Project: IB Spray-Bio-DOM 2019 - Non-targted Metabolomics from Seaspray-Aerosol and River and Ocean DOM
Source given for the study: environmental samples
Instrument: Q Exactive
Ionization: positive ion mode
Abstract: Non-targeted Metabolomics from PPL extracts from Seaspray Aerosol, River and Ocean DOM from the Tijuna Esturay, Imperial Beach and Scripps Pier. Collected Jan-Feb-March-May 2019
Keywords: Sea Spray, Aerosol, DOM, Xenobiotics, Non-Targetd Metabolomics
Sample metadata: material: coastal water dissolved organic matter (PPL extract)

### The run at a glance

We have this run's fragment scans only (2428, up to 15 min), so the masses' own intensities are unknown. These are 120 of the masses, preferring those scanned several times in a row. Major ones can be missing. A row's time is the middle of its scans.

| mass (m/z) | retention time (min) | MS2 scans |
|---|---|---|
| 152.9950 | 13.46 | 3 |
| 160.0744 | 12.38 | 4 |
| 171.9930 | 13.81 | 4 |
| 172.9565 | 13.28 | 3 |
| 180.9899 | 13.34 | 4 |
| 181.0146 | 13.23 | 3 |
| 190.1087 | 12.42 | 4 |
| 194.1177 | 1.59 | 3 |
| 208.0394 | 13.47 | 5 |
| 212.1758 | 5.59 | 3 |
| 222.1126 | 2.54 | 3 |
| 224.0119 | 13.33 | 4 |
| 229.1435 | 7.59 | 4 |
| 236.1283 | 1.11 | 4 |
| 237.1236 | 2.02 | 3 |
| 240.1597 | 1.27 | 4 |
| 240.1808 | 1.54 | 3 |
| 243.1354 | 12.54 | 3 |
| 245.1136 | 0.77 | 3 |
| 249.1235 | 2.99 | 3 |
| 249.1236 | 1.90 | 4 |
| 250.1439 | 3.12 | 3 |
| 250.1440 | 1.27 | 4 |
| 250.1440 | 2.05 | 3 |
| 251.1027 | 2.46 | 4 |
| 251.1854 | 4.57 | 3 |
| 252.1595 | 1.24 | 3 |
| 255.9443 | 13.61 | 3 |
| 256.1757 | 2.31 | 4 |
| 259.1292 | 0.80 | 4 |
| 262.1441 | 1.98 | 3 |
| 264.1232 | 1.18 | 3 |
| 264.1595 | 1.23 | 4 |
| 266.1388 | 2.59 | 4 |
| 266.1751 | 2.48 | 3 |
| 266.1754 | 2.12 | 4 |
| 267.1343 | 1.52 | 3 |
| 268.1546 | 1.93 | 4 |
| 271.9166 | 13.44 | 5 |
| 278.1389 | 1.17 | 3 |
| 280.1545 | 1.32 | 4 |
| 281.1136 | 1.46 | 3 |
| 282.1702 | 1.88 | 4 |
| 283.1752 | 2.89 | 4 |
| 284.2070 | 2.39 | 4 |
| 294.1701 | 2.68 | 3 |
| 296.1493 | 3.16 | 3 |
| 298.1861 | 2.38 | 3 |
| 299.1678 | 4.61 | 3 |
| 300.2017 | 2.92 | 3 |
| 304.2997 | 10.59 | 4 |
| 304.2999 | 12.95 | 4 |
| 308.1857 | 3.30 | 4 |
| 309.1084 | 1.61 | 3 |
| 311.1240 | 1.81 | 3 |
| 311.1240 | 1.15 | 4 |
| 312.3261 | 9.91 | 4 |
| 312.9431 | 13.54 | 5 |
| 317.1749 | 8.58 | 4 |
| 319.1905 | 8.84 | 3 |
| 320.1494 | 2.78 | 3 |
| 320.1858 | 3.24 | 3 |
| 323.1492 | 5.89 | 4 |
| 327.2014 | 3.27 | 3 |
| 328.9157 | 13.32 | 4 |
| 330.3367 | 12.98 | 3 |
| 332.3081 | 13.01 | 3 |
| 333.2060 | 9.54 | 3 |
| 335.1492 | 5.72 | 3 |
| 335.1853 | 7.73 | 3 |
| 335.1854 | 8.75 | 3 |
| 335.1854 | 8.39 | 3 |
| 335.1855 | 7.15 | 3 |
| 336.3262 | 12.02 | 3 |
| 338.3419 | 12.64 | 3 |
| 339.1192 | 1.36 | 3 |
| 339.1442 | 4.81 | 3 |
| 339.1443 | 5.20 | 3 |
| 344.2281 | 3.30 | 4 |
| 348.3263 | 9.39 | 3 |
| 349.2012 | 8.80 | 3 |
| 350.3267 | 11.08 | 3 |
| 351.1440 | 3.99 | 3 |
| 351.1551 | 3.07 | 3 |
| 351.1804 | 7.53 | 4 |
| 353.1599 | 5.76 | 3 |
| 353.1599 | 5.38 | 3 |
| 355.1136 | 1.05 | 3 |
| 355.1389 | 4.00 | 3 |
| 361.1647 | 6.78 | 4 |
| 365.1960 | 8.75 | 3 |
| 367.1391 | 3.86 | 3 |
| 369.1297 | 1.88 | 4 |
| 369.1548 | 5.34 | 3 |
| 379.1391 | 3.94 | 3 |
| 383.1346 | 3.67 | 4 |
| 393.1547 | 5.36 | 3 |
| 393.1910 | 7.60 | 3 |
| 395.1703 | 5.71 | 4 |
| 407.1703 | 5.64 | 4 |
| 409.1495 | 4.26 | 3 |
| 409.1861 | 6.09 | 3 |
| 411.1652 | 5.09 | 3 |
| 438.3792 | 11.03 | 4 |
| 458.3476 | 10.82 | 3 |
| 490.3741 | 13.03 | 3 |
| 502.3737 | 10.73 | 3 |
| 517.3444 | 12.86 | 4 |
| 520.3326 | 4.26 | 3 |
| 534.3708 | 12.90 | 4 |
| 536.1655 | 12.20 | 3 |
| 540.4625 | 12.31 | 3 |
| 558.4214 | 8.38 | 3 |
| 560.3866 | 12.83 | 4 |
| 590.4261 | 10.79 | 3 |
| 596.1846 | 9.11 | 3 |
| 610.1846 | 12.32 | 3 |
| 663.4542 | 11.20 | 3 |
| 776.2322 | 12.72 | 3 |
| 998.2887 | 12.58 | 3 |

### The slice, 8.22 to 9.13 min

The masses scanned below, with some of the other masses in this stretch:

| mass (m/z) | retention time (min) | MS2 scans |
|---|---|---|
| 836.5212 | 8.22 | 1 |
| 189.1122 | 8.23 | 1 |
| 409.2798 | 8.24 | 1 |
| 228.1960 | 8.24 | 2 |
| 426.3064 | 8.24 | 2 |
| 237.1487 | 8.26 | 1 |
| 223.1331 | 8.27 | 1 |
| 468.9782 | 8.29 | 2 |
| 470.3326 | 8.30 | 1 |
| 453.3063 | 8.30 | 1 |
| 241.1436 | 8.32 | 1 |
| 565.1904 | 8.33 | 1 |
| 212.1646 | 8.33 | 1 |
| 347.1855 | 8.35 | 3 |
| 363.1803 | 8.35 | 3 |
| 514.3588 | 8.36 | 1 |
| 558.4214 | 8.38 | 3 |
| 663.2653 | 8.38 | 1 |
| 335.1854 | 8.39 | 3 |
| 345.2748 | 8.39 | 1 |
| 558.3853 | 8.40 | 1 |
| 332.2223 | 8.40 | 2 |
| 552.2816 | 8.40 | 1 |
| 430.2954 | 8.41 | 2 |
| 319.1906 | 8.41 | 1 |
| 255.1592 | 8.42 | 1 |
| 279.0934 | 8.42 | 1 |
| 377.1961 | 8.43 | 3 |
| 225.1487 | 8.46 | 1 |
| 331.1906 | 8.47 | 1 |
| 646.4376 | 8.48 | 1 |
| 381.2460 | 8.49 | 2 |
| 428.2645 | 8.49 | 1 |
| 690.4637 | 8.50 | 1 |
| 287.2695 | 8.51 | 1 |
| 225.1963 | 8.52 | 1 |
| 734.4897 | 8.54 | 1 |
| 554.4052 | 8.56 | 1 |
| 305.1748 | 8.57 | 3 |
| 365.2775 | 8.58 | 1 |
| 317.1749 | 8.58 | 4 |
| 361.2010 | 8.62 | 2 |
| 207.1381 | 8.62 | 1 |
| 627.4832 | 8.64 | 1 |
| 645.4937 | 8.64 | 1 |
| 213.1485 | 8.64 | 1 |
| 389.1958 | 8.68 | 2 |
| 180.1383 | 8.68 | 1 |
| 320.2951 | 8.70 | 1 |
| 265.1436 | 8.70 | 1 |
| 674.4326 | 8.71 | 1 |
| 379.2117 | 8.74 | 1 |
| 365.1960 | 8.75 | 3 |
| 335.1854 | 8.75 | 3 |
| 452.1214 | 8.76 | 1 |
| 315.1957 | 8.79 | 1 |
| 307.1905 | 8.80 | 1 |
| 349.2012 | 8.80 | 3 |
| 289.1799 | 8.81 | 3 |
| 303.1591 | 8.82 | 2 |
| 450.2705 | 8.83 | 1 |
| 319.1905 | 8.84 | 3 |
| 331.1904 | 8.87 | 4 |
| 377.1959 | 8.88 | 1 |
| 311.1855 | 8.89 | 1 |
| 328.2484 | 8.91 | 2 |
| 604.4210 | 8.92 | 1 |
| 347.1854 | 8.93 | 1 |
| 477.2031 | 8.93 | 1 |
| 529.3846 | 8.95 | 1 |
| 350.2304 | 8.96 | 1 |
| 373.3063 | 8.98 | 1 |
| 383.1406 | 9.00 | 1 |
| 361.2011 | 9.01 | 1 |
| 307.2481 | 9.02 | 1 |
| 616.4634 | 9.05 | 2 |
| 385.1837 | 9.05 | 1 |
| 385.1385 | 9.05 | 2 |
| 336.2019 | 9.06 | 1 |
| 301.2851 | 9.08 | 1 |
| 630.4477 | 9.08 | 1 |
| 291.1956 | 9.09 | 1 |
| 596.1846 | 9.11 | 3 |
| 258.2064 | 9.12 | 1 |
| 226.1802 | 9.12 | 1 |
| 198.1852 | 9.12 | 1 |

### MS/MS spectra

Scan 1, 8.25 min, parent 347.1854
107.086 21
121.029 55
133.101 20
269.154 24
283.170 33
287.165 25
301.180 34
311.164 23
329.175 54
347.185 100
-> Ion formula C20H27O5+; adduct and structure open.
Peak assignments: 347.185 C20H27O5+ precursor; 329.175 C20H25O4+ (H2O lost); 311.164 C20H23O3+ (2 H2O lost); 301.180 C19H25O3+ (CH2O2 lost); 287.165 C18H23O3+ (C2H4O2 lost); 283.170 C19H23O2+ (CH2O2 + H2O lost); 269.154 C18H21O2+ (C2H6O3 lost); 133.101 C10H13+; 121.029 C7H5O2+; 107.086 C8H11+

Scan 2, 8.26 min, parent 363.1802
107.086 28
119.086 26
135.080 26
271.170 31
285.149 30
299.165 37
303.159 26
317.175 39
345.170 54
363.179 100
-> Ion C20H27O6+, likely [M+H]+ of C20H26O6; structure open.
Peak assignments: 363.179 C20H27O6+ precursor; 345.170 C20H25O5+ (H2O lost); 317.175 C19H25O4+ (CH2O2 lost); 303.159 C18H23O4+ (C2H4O2 lost); 299.165 C19H23O3+ (CH2O2 + H2O lost); 285.149 C18H21O3+ (C2H6O3 lost); 271.170 C18H23O2+ (C2H4O4 lost); 135.080 C9H11O+; 119.086 C9H11+; 107.086 C8H11+

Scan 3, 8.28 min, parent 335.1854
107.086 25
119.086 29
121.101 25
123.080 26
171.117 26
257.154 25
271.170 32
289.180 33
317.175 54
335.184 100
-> Ion formula C19H27O5+; adduct and structure open.
Peak assignments: 335.184 C19H27O5+ precursor; 317.175 C19H25O4+ (H2O lost); 289.180 C18H25O3+ (CH2O2 lost); 271.170 C18H23O2+ (CH2O2 + H2O lost); 257.154 C17H21O2+ (C2H6O3 lost); 171.117 C13H15+; 123.080 C8H11O+; 121.101 C9H13+; 119.086 C9H11+; 107.086 C8H11+

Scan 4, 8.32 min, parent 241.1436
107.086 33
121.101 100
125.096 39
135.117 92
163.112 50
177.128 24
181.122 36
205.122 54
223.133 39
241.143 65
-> Ion C13H21O4+, likely [M+H]+ of C13H20O4; structure open.
Peak assignments: 241.143 C13H21O4+ precursor; 223.133 C13H19O3+ (H2O lost); 205.122 C13H17O2+ (2 H2O lost); 181.122 C11H17O2+ (C2H4O2 lost); 177.128 C12H17O+ (CH2O2 + H2O lost); 163.112 C11H15O+ (C2H6O3 lost); 135.117 C10H15+; 125.096 C8H13O+; 121.101 C9H13+; 107.086 C8H11+

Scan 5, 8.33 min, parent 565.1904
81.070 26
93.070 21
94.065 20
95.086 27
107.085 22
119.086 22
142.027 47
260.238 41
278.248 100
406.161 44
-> Small ions: 119.086 C9H11+, 107.085 C8H11+, 95.086 C7H11+, 94.065 C6H8N+, 93.070 C7H9+, 81.070 C6H9+.

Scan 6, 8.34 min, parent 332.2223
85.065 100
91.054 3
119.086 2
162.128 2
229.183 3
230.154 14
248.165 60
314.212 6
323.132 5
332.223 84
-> Ion formula C20H30NO3+; adduct and structure open.
Peak assignments: 332.223 C20H30NO3+ precursor; 314.212 C20H28NO2+ (H2O lost); 248.165 C15H22NO2+ (C5H8O lost); 230.154 C15H20NO+; 85.065 C5H9O+

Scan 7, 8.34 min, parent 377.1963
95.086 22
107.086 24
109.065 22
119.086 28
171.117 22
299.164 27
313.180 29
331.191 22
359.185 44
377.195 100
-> Ion formula C21H29O6+; adduct and structure open.
Peak assignments: 377.195 C21H29O6+ precursor; 359.185 C21H27O5+ (H2O lost); 331.191 C20H27O4+ (CH2O2 lost); 313.180 C20H25O3+ (CH2O2 + H2O lost); 299.164 C19H23O3+ (C2H6O3 lost); 171.117 C13H15+; 119.086 C9H11+; 109.065 C7H9O+; 107.086 C8H11+; 95.086 C7H11+

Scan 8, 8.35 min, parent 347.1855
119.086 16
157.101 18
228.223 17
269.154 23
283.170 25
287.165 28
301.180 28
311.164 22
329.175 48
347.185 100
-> Ion formula C20H27O5+; adduct and structure open.
Peak assignments: 347.185 C20H27O5+ precursor; 329.175 C20H25O4+ (H2O lost); 311.164 C20H23O3+ (2 H2O lost); 301.180 C19H25O3+ (CH2O2 lost); 287.165 C18H23O3+ (C2H4O2 lost); 283.170 C19H23O2+ (CH2O2 + H2O lost); 269.154 C18H21O2+ (C2H6O3 lost); 157.101 C12H13+; 119.086 C9H11+

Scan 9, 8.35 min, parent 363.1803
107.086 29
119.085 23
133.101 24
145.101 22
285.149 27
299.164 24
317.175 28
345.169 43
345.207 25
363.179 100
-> Ion C20H27O6+, likely [M+H]+ of C20H26O6; structure open.
Peak assignments: 363.179 C20H27O6+ precursor; 345.169 C20H25O5+ (H2O lost); 317.175 C19H25O4+ (CH2O2 lost); 299.164 C19H23O3+ (CH2O2 + H2O lost); 285.149 C18H21O3+ (C2H6O3 lost); 145.101 C11H13+; 133.101 C10H13+; 119.085 C9H11+; 107.086 C8H11+

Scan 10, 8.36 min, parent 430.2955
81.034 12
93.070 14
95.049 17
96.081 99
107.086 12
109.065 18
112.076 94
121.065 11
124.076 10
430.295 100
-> Ion formula C26H40NO4+; adduct and structure open.
Peak assignments: 430.295 C26H40NO4+ precursor; 124.076 C7H10NO+; 121.065 C8H9O+; 112.076 C6H10NO+; 109.065 C7H9O+; 107.086 C8H11+; 96.081 C6H10N+; 95.049 C6H7O+; 93.070 C7H9+; 81.034 C5H5O+

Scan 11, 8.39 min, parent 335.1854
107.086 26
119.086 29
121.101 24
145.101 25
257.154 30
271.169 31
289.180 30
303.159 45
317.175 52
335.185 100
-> Ion formula C19H27O5+; adduct and structure open.
Peak assignments: 335.185 C19H27O5+ precursor; 317.175 C19H25O4+ (H2O lost); 303.159 C18H23O4+ (CH4O lost); 289.180 C18H25O3+ (CH2O2 lost); 271.169 C18H23O2+ (CH2O2 + H2O lost); 257.154 C17H21O2+ (C2H6O3 lost); 145.101 C11H13+; 121.101 C9H13+; 119.086 C9H11+; 107.086 C8H11+

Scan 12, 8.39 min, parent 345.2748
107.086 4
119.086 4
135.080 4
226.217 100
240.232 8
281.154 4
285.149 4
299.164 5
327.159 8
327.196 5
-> Tentative composition C18H37N2O4+.
Peak assignments: 240.232 C15H30NO+; 226.217 C14H28NO+; 135.080 C9H11O+; 119.086 C9H11+

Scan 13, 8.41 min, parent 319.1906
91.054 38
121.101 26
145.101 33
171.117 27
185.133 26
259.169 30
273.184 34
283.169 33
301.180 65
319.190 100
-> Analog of parthenolide (C=C1C(=O)OC2C1CCC(C)=CCCC1(C)OC21); mass difference +70.0419, +C4H6O. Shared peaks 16, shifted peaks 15. That gives C19H26O4 ([M+H]+). Treat the relationship as a lead only.
Peak assignments: 319.190 C19H27O4+ precursor; 301.180 C19H25O3+ (H2O lost); 283.169 C19H23O2+ (2 H2O lost); 273.184 C18H25O2+ (CH2O2 lost); 259.169 C17H23O2+ (C2H4O2 lost); 185.133 C14H17+; 171.117 C13H15+; 145.101 C11H13+; 121.101 C9H13+; 91.054 C7H7+

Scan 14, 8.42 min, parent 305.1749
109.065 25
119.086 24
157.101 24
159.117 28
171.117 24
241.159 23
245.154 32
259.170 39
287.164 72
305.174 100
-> Ion formula C18H25O4+; adduct and structure open.
Peak assignments: 305.174 C18H25O4+ precursor; 287.164 C18H23O3+ (H2O lost); 259.170 C17H23O2+ (CH2O2 lost); 245.154 C16H21O2+ (C2H4O2 lost); 241.159 C17H21O+ (CH2O2 + H2O lost); 171.117 C13H15+; 159.117 C12H15+; 157.101 C12H13+; 119.086 C9H11+; 109.065 C7H9O+

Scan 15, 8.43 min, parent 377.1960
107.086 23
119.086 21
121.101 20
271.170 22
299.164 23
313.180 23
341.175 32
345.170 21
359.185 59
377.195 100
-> Ion formula C21H29O6+; adduct and structure open.
Peak assignments: 377.195 C21H29O6+ precursor; 359.185 C21H27O5+ (H2O lost); 345.170 C20H25O5+ (CH4O lost); 341.175 C21H25O4+ (2 H2O lost); 313.180 C20H25O3+ (CH2O2 + H2O lost); 299.164 C19H23O3+ (C2H6O3 lost); 271.170 C18H23O2+; 121.101 C9H13+; 119.086 C9H11+; 107.086 C8H11+

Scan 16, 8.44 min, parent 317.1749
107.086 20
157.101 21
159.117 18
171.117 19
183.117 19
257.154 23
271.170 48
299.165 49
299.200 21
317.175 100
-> Ion formula C19H25O4+; adduct and structure open.
Peak assignments: 317.175 C19H25O4+ precursor; 299.165 C19H23O3+ (H2O lost); 271.170 C18H23O2+ (CH2O2 lost); 257.154 C17H21O2+ (C2H4O2 lost); 183.117 C14H15+; 171.117 C13H15+; 159.117 C12H15+; 157.101 C12H13+; 107.086 C8H11+

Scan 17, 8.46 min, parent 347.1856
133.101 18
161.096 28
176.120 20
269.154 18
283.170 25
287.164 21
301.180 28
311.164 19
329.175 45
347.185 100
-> Ion formula C20H27O5+; adduct and structure open.
Peak assignments: 347.185 C20H27O5+ precursor; 329.175 C20H25O4+ (H2O lost); 311.164 C20H23O3+ (2 H2O lost); 301.180 C19H25O3+ (CH2O2 lost); 287.164 C18H23O3+ (C2H4O2 lost); 283.170 C19H23O2+ (CH2O2 + H2O lost); 269.154 C18H21O2+ (C2H6O3 lost); 176.120 C12H16O+•; 161.096 C11H13O+; 133.101 C10H13+

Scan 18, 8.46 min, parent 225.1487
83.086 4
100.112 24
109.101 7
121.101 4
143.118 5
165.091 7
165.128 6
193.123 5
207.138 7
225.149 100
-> Ion C13H21O3+, likely [M+H]+ of C13H20O3; structure open.
Peak assignments: 225.149 C13H21O3+ precursor; 207.138 C13H19O2+ (H2O lost); 193.123 C12H17O2+ (CH4O lost); 165.128 C11H17O+ (C2H4O2 lost); 165.091 C10H13O2+ (C3H8O lost); 121.101 C9H13+; 109.101 C8H13+; 83.086 C6H11+

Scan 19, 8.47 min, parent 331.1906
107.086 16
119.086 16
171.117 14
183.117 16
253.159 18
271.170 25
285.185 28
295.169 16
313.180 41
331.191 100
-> Ion formula C20H27O4+; adduct and structure open.
Peak assignments: 331.191 C20H27O4+ precursor; 313.180 C20H25O3+ (H2O lost); 295.169 C20H23O2+ (2 H2O lost); 285.185 C19H25O2+ (CH2O2 lost); 271.170 C18H23O2+ (C2H4O2 lost); 253.159 C18H21O+ (C2H6O3 lost); 183.117 C14H15+; 171.117 C13H15+; 119.086 C9H11+; 107.086 C8H11+

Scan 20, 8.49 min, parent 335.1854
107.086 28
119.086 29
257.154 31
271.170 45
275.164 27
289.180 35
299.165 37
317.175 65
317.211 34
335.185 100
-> Ion formula C19H27O5+; adduct and structure open.
Peak assignments: 335.185 C19H27O5+ precursor; 317.175 C19H25O4+ (H2O lost); 299.165 C19H23O3+ (2 H2O lost); 289.180 C18H25O3+ (CH2O2 lost); 275.164 C17H23O3+ (C2H4O2 lost); 271.170 C18H23O2+ (CH2O2 + H2O lost); 257.154 C17H21O2+ (C2H6O3 lost); 119.086 C9H11+; 107.086 C8H11+

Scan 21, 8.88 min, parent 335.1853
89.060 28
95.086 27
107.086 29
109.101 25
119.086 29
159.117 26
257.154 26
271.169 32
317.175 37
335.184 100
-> Ion formula C19H27O5+; adduct and structure open.
Peak assignments: 335.184 C19H27O5+ precursor; 317.175 C19H25O4+ (H2O lost); 271.169 C18H23O2+ (CH2O2 + H2O lost); 257.154 C17H21O2+ (C2H6O3 lost); 159.117 C12H15+; 119.086 C9H11+; 109.101 C8H13+; 107.086 C8H11+; 95.086 C7H11+

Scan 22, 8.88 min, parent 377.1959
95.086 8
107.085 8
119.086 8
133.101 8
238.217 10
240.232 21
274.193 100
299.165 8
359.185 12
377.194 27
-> Ion C21H29O6+, likely [M+H]+ of C21H28O6; structure open.
Peak assignments: 377.194 C21H29O6+ precursor; 359.185 C21H27O5+ (H2O lost); 299.165 C19H23O3+ (C2H6O3 lost); 274.193 C18H26O2+•; 133.101 C10H13+; 119.086 C9H11+; 107.085 C8H11+; 95.086 C7H11+

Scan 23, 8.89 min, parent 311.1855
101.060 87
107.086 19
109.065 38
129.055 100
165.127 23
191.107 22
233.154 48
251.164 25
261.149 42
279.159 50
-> Ion formula C17H27O5+; adduct and structure open.
Peak assignments: 279.159 C16H23O4+ (CH4O lost); 261.149 C16H21O3+; 251.164 C15H23O3+ (C2H4O2 lost); 233.154 C15H21O2+ (C2H6O3 lost); 191.107 C12H15O2+; 165.127 C11H17O+; 129.055 C6H9O3+; 109.065 C7H9O+; 107.086 C8H11+; 101.060 C5H9O2+

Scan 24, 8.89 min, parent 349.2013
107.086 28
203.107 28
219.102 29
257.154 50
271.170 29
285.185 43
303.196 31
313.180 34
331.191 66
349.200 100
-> Ion formula C20H29O5+; adduct and structure open.
Peak assignments: 349.200 C20H29O5+ precursor; 331.191 C20H27O4+ (H2O lost); 313.180 C20H25O3+ (2 H2O lost); 303.196 C19H27O3+ (CH2O2 lost); 285.185 C19H25O2+ (CH2O2 + H2O lost); 271.170 C18H23O2+ (C2H6O3 lost); 257.154 C17H21O2+ (C3H8O3 lost); 219.102 C13H15O3+; 203.107 C13H15O2+; 107.086 C8H11+

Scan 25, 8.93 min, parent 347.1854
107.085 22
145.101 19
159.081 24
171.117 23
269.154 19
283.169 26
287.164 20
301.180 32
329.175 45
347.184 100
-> Ion formula C20H27O5+; adduct and structure open.
Peak assignments: 347.184 C20H27O5+ precursor; 329.175 C20H25O4+ (H2O lost); 301.180 C19H25O3+ (CH2O2 lost); 287.164 C18H23O3+ (C2H4O2 lost); 283.169 C19H23O2+ (CH2O2 + H2O lost); 269.154 C18H21O2+ (C2H6O3 lost); 171.117 C13H15+; 159.081 C11H11O+; 145.101 C11H13+; 107.085 C8H11+

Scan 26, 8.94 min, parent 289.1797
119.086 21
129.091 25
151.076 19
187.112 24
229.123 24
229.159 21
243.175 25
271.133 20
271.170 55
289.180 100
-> Ion formula C18H25O3+; adduct and structure open.
Peak assignments: 289.180 C18H25O3+ precursor; 271.170 C18H23O2+ (H2O lost); 243.175 C17H23O+ (CH2O2 lost); 229.159 C16H21O+ (C2H4O2 lost); 229.123 C15H17O2+ (C3H8O lost); 187.112 C13H15O+; 151.076 C9H11O2+; 129.091 C7H13O2+; 119.086 C9H11+

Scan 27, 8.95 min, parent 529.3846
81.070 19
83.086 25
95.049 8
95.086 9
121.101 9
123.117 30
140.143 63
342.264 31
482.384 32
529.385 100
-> Ion C28H53N2O7+, likely [M+H]+ of C28H52N2O7; structure open.
Peak assignments: 529.385 C28H53N2O7+ precursor; 342.264 C19H36NO4+; 140.143 C9H18N+; 123.117 C9H15+; 121.101 C9H13+; 95.086 C7H11+; 95.049 C6H7O+; 83.086 C6H11+; 81.070 C6H9+

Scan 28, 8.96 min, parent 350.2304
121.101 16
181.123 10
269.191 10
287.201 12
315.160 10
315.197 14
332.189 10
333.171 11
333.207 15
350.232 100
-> [M+Na]+ of C18H33NO4; probably CC(C)CC1NC(=O)CCCCCCCC(C)OC(=O)CC1O or a near isomer. This ion alone may not settle the call.
Peak assignments: 350.232 C18H33NNaO4+ precursor; 181.123 C11H17O2+; 121.101 C9H13+

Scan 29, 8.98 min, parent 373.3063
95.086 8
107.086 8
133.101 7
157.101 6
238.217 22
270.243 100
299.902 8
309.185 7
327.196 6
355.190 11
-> Tentative composition C20H41N2O4+.
Peak assignments: 270.243 C16H32NO2+; 238.217 C15H28NO+; 157.101 C12H13+; 133.101 C10H13+; 107.086 C8H11+; 95.086 C7H11+

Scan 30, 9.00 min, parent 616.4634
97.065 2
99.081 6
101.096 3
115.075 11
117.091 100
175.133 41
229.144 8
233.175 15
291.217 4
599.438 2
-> PPG (10), CC(O)COC(C)COC(C)COC(C)COC(C)COC(C)COC(C)COC(C)COC(C)COC(C)CO or a close isomer (C30H62O11, [M+NH4]+).
Peak assignments: 291.217 C15H31O5+; 233.175 C12H25O4+; 229.144 C12H21O4+; 175.133 C9H19O3+; 117.091 C6H13O2+; 115.075 C6H11O2+; 99.081 C6H11O+
Candidates for C30H62O11 [M+NH4]+, with the chance of each: PPG (10), CC(O)COC(C)COC(C)COC(C)COC(C)COC(C)COC(C)COC(C)COC(C)COC(C)CO, p=0.47; CC(O)COC(C)COC(C)COC(C)COC(C)COCC(C)OCC(C)OCC(C)OCC(C)OCC(C)O, p=0.10; not listed, p=0.43

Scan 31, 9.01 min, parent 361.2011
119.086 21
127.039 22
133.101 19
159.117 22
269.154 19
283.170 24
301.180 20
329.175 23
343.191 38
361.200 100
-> Ion formula C21H29O5+; adduct and structure open.
Peak assignments: 361.200 C21H29O5+ precursor; 343.191 C21H27O4+ (H2O lost); 329.175 C20H25O4+ (CH4O lost); 301.180 C19H25O3+ (C2H4O2 lost); 283.170 C19H23O2+ (C2H6O3 lost); 269.154 C18H21O2+ (C3H8O3 lost); 159.117 C12H15+; 133.101 C10H13+; 127.039 C6H7O3+; 119.086 C9H11+

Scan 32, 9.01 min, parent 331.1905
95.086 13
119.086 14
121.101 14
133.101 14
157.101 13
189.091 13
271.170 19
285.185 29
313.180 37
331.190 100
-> Ion formula C20H27O4+; adduct and structure open.
Peak assignments: 331.190 C20H27O4+ precursor; 313.180 C20H25O3+ (H2O lost); 285.185 C19H25O2+ (CH2O2 lost); 271.170 C18H23O2+ (C2H4O2 lost); 189.091 C12H13O2+; 157.101 C12H13+; 133.101 C10H13+; 121.101 C9H13+; 119.086 C9H11+; 95.086 C7H11+

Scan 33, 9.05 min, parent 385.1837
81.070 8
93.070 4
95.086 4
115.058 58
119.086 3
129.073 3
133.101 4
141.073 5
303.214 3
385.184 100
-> Small ions: 133.101 C10H13+, 119.086 C9H11+, 95.086 C7H11+, 93.070 C7H9+, 81.070 C6H9+. Ranked ion formulas (unconfirmed): C23H29O3S+, score 0.14.

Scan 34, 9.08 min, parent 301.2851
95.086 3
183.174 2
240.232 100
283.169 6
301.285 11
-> [M+H]+ of C17H36N2O2; a weak lead is lauramidopropyl dimethylamine oxide, CCCCCCCCCCCC(=O)NCCC[N+](C)(C)[O-] or something close to it.
Peak assignments: 301.285 C17H37N2O2+ precursor; 240.232 C15H30NO+ (C2H7NO lost)
Candidates for C17H36N2O2 [M+H]+, with the chance of each: lauramidopropyl dimethylamine oxide, CCCCCCCCCCCC(=O)NCCC[N+](C)(C)[O-], p=0.49; not listed, p=0.51

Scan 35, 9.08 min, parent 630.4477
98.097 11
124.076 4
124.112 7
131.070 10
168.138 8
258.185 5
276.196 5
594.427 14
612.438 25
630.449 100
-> Ion C36H60N3O6+, likely [M+H]+ of C36H59N3O6; structure open.
Peak assignments: 630.449 C36H60N3O6+ precursor; 612.438 C36H58N3O5+ (H2O lost); 594.427 C36H56N3O4+ (2 H2O lost); 276.196 C17H26NO2+; 258.185 C17H24NO+; 168.138 C10H18NO+; 131.070 C6H11O3+; 124.112 C8H14N+; 124.076 C7H10NO+; 98.097 C6H12N+

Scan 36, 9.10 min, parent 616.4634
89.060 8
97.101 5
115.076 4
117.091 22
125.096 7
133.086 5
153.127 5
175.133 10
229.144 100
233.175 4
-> Tentative composition C30H66NO11+.
Peak assignments: 229.144 C12H21O4+; 175.133 C9H19O3+; 153.127 C10H17O+; 133.086 C6H13O3+; 125.096 C8H13O+; 117.091 C6H13O2+; 115.076 C6H11O2+; 97.101 C7H13+; 89.060 C4H9O2+
Candidates for C30H62O11 [M+NH4]+, with the chance of each: CCCCCCCCCCOCCOCCOCCOCCOCCOCCOCCOCCOCCOCCO, p=0.08; PPG (10), CC(O)COC(C)COC(C)COC(C)COC(C)COC(C)COC(C)COC(C)COC(C)COC(C)CO, p=0.07; not listed, p=0.85

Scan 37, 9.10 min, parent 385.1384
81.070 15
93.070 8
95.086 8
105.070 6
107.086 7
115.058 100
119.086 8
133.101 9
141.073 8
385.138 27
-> Small ions: 133.101 C10H13+, 119.086 C9H11+, 107.086 C8H11+, 105.070 C8H9+, 95.086 C7H11+, 93.070 C7H9+, 81.070 C6H9+. Ranked ion formulas (unconfirmed): C23H26ClOS+, score 0.11.

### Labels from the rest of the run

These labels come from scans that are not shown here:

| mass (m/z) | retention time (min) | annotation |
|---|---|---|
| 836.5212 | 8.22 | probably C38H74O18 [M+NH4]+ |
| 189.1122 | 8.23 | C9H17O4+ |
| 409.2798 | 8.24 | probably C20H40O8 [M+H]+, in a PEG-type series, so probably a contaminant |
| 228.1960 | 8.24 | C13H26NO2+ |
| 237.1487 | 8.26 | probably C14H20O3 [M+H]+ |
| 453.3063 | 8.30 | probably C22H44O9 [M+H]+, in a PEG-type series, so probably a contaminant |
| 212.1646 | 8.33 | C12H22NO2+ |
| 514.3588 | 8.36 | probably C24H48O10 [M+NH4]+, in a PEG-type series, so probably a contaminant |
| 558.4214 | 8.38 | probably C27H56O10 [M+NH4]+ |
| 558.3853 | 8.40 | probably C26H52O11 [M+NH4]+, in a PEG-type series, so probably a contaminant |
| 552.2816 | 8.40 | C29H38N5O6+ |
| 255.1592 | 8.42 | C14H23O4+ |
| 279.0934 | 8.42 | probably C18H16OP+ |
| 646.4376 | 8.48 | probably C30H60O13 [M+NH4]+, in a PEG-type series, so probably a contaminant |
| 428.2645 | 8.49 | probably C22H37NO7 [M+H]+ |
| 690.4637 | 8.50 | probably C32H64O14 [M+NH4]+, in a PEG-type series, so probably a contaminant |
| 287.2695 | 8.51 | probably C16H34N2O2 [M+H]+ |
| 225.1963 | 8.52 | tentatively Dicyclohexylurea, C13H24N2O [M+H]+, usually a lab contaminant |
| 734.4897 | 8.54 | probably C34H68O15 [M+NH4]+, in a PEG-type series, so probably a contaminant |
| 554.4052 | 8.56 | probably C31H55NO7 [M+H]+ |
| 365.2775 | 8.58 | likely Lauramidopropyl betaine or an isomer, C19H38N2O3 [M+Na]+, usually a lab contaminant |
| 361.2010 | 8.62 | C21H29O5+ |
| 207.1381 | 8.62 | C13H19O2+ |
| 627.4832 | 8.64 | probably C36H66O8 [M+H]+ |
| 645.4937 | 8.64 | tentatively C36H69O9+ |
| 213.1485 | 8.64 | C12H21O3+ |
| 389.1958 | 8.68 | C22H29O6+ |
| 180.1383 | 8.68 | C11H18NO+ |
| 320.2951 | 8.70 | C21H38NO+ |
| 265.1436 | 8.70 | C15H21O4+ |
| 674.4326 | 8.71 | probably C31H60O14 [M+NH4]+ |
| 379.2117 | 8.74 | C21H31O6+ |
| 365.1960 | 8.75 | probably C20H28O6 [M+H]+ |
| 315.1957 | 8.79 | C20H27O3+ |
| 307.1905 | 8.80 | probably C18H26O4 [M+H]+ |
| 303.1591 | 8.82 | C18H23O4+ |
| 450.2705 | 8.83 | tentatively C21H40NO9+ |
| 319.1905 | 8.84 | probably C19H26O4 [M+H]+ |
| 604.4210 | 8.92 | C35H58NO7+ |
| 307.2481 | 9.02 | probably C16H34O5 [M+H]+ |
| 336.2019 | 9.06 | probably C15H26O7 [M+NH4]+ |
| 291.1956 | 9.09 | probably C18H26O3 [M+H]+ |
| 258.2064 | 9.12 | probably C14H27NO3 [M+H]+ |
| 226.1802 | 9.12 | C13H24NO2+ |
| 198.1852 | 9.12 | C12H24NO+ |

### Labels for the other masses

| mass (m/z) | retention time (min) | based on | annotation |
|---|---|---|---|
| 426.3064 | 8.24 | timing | probably [M+NH4]+ of the molecule that gives 409.2798 (C20H40O8), in a PEG-type series, so probably a contaminant |
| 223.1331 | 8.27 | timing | probably [M+H-H2O]+ of the molecule that gives 241.1436 (C13H20O4) |
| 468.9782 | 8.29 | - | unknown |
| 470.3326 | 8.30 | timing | probably [M+NH4]+ of the molecule that gives 453.3063 (C22H44O9), in a PEG-type series, so probably a contaminant |
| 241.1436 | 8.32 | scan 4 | probably C13H20O4 [M+H]+ |
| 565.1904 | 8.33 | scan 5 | unknown |
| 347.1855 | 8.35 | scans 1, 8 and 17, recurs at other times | C20H27O5+ (perhaps background, or a peak's tail) |
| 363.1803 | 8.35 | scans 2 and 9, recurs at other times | probably C20H26O6 [M+H]+ (perhaps background, or a peak's tail) |
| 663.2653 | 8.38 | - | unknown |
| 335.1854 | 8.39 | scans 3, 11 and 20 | C19H27O5+ |
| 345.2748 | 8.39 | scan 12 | tentatively C18H37N2O4+ |
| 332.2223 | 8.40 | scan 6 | C20H30NO3+ |
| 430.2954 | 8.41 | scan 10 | C26H40NO4+ |
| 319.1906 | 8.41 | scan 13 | probably C19H26O4 [M+H]+ |
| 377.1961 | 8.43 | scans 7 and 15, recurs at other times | C21H29O6+ (perhaps background, or a peak's tail) |
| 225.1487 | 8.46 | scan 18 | probably C13H20O3 [M+H]+ |
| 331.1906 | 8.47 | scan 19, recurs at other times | C20H27O4+ (perhaps background, or a peak's tail) |
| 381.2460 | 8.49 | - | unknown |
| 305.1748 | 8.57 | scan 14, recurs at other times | C18H25O4+ (perhaps background, or a peak's tail) |
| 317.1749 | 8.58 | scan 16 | C19H25O4+ |
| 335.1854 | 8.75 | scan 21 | C19H27O5+ |
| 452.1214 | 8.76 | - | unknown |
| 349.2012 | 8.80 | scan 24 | C20H29O5+ |
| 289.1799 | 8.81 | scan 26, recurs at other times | C18H25O3+ (perhaps background, or a peak's tail) |
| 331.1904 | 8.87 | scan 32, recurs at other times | C20H27O4+ (perhaps background, or a peak's tail) |
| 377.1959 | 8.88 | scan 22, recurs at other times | probably C21H28O6 [M+H]+ (perhaps background, or a peak's tail) |
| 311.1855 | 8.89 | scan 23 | C17H27O5+ |
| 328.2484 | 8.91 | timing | probably [M+H]+ of the molecule that gives 350.2304 (likely CC(C)CC1NC(=O)CCCCCCCC(C)OC(=O)CC1O or an isomer) |
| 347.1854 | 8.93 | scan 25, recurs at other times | C20H27O5+ (perhaps background, or a peak's tail) |
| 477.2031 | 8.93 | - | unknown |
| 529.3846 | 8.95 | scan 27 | probably C28H52N2O7 [M+H]+ |
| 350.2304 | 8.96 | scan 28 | likely CC(C)CC1NC(=O)CCCCCCCC(C)OC(=O)CC1O or an isomer, C18H33NO4 [M+Na]+ |
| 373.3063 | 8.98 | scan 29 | tentatively C20H41N2O4+ |
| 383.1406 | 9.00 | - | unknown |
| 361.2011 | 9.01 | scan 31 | C21H29O5+ |
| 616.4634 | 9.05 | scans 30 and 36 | PPG (10) or an isomer, C30H62O11 [M+NH4]+, usually a lab contaminant |
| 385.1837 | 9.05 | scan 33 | unknown |
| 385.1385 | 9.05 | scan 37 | unknown |
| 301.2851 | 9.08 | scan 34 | tentatively lauramidopropyl dimethylamine oxide or an isomer, C17H36N2O2 [M+H]+, usually a lab contaminant |
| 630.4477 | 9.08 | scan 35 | probably C36H59N3O6 [M+H]+ |
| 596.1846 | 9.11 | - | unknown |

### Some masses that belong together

- At 8.24 min, 2 masses probably come from one molecule, C20H40O8, in a PEG-type series, so probably a contaminant: 409.2798 [M+H]+ and 426.3064 [M+NH4]+.
- At 8.30 min, 2 masses probably come from one molecule, C22H44O9, in a PEG-type series, so probably a contaminant: 453.3063 [M+H]+ and 470.3326 [M+NH4]+.
- At 8.32 min, 2 masses probably come from one molecule, C13H20O4: 241.1436 [M+H]+ and 223.1331 [M+H-H2O]+.
- At 8.96 min, 2 masses probably come from one molecule, likely CC(C)CC1NC(=O)CCCCCCCC(C)OC(=O)CC1O or an isomer (C18H33NO4): 350.2304 [M+Na]+ and 328.2484 [M+H]+.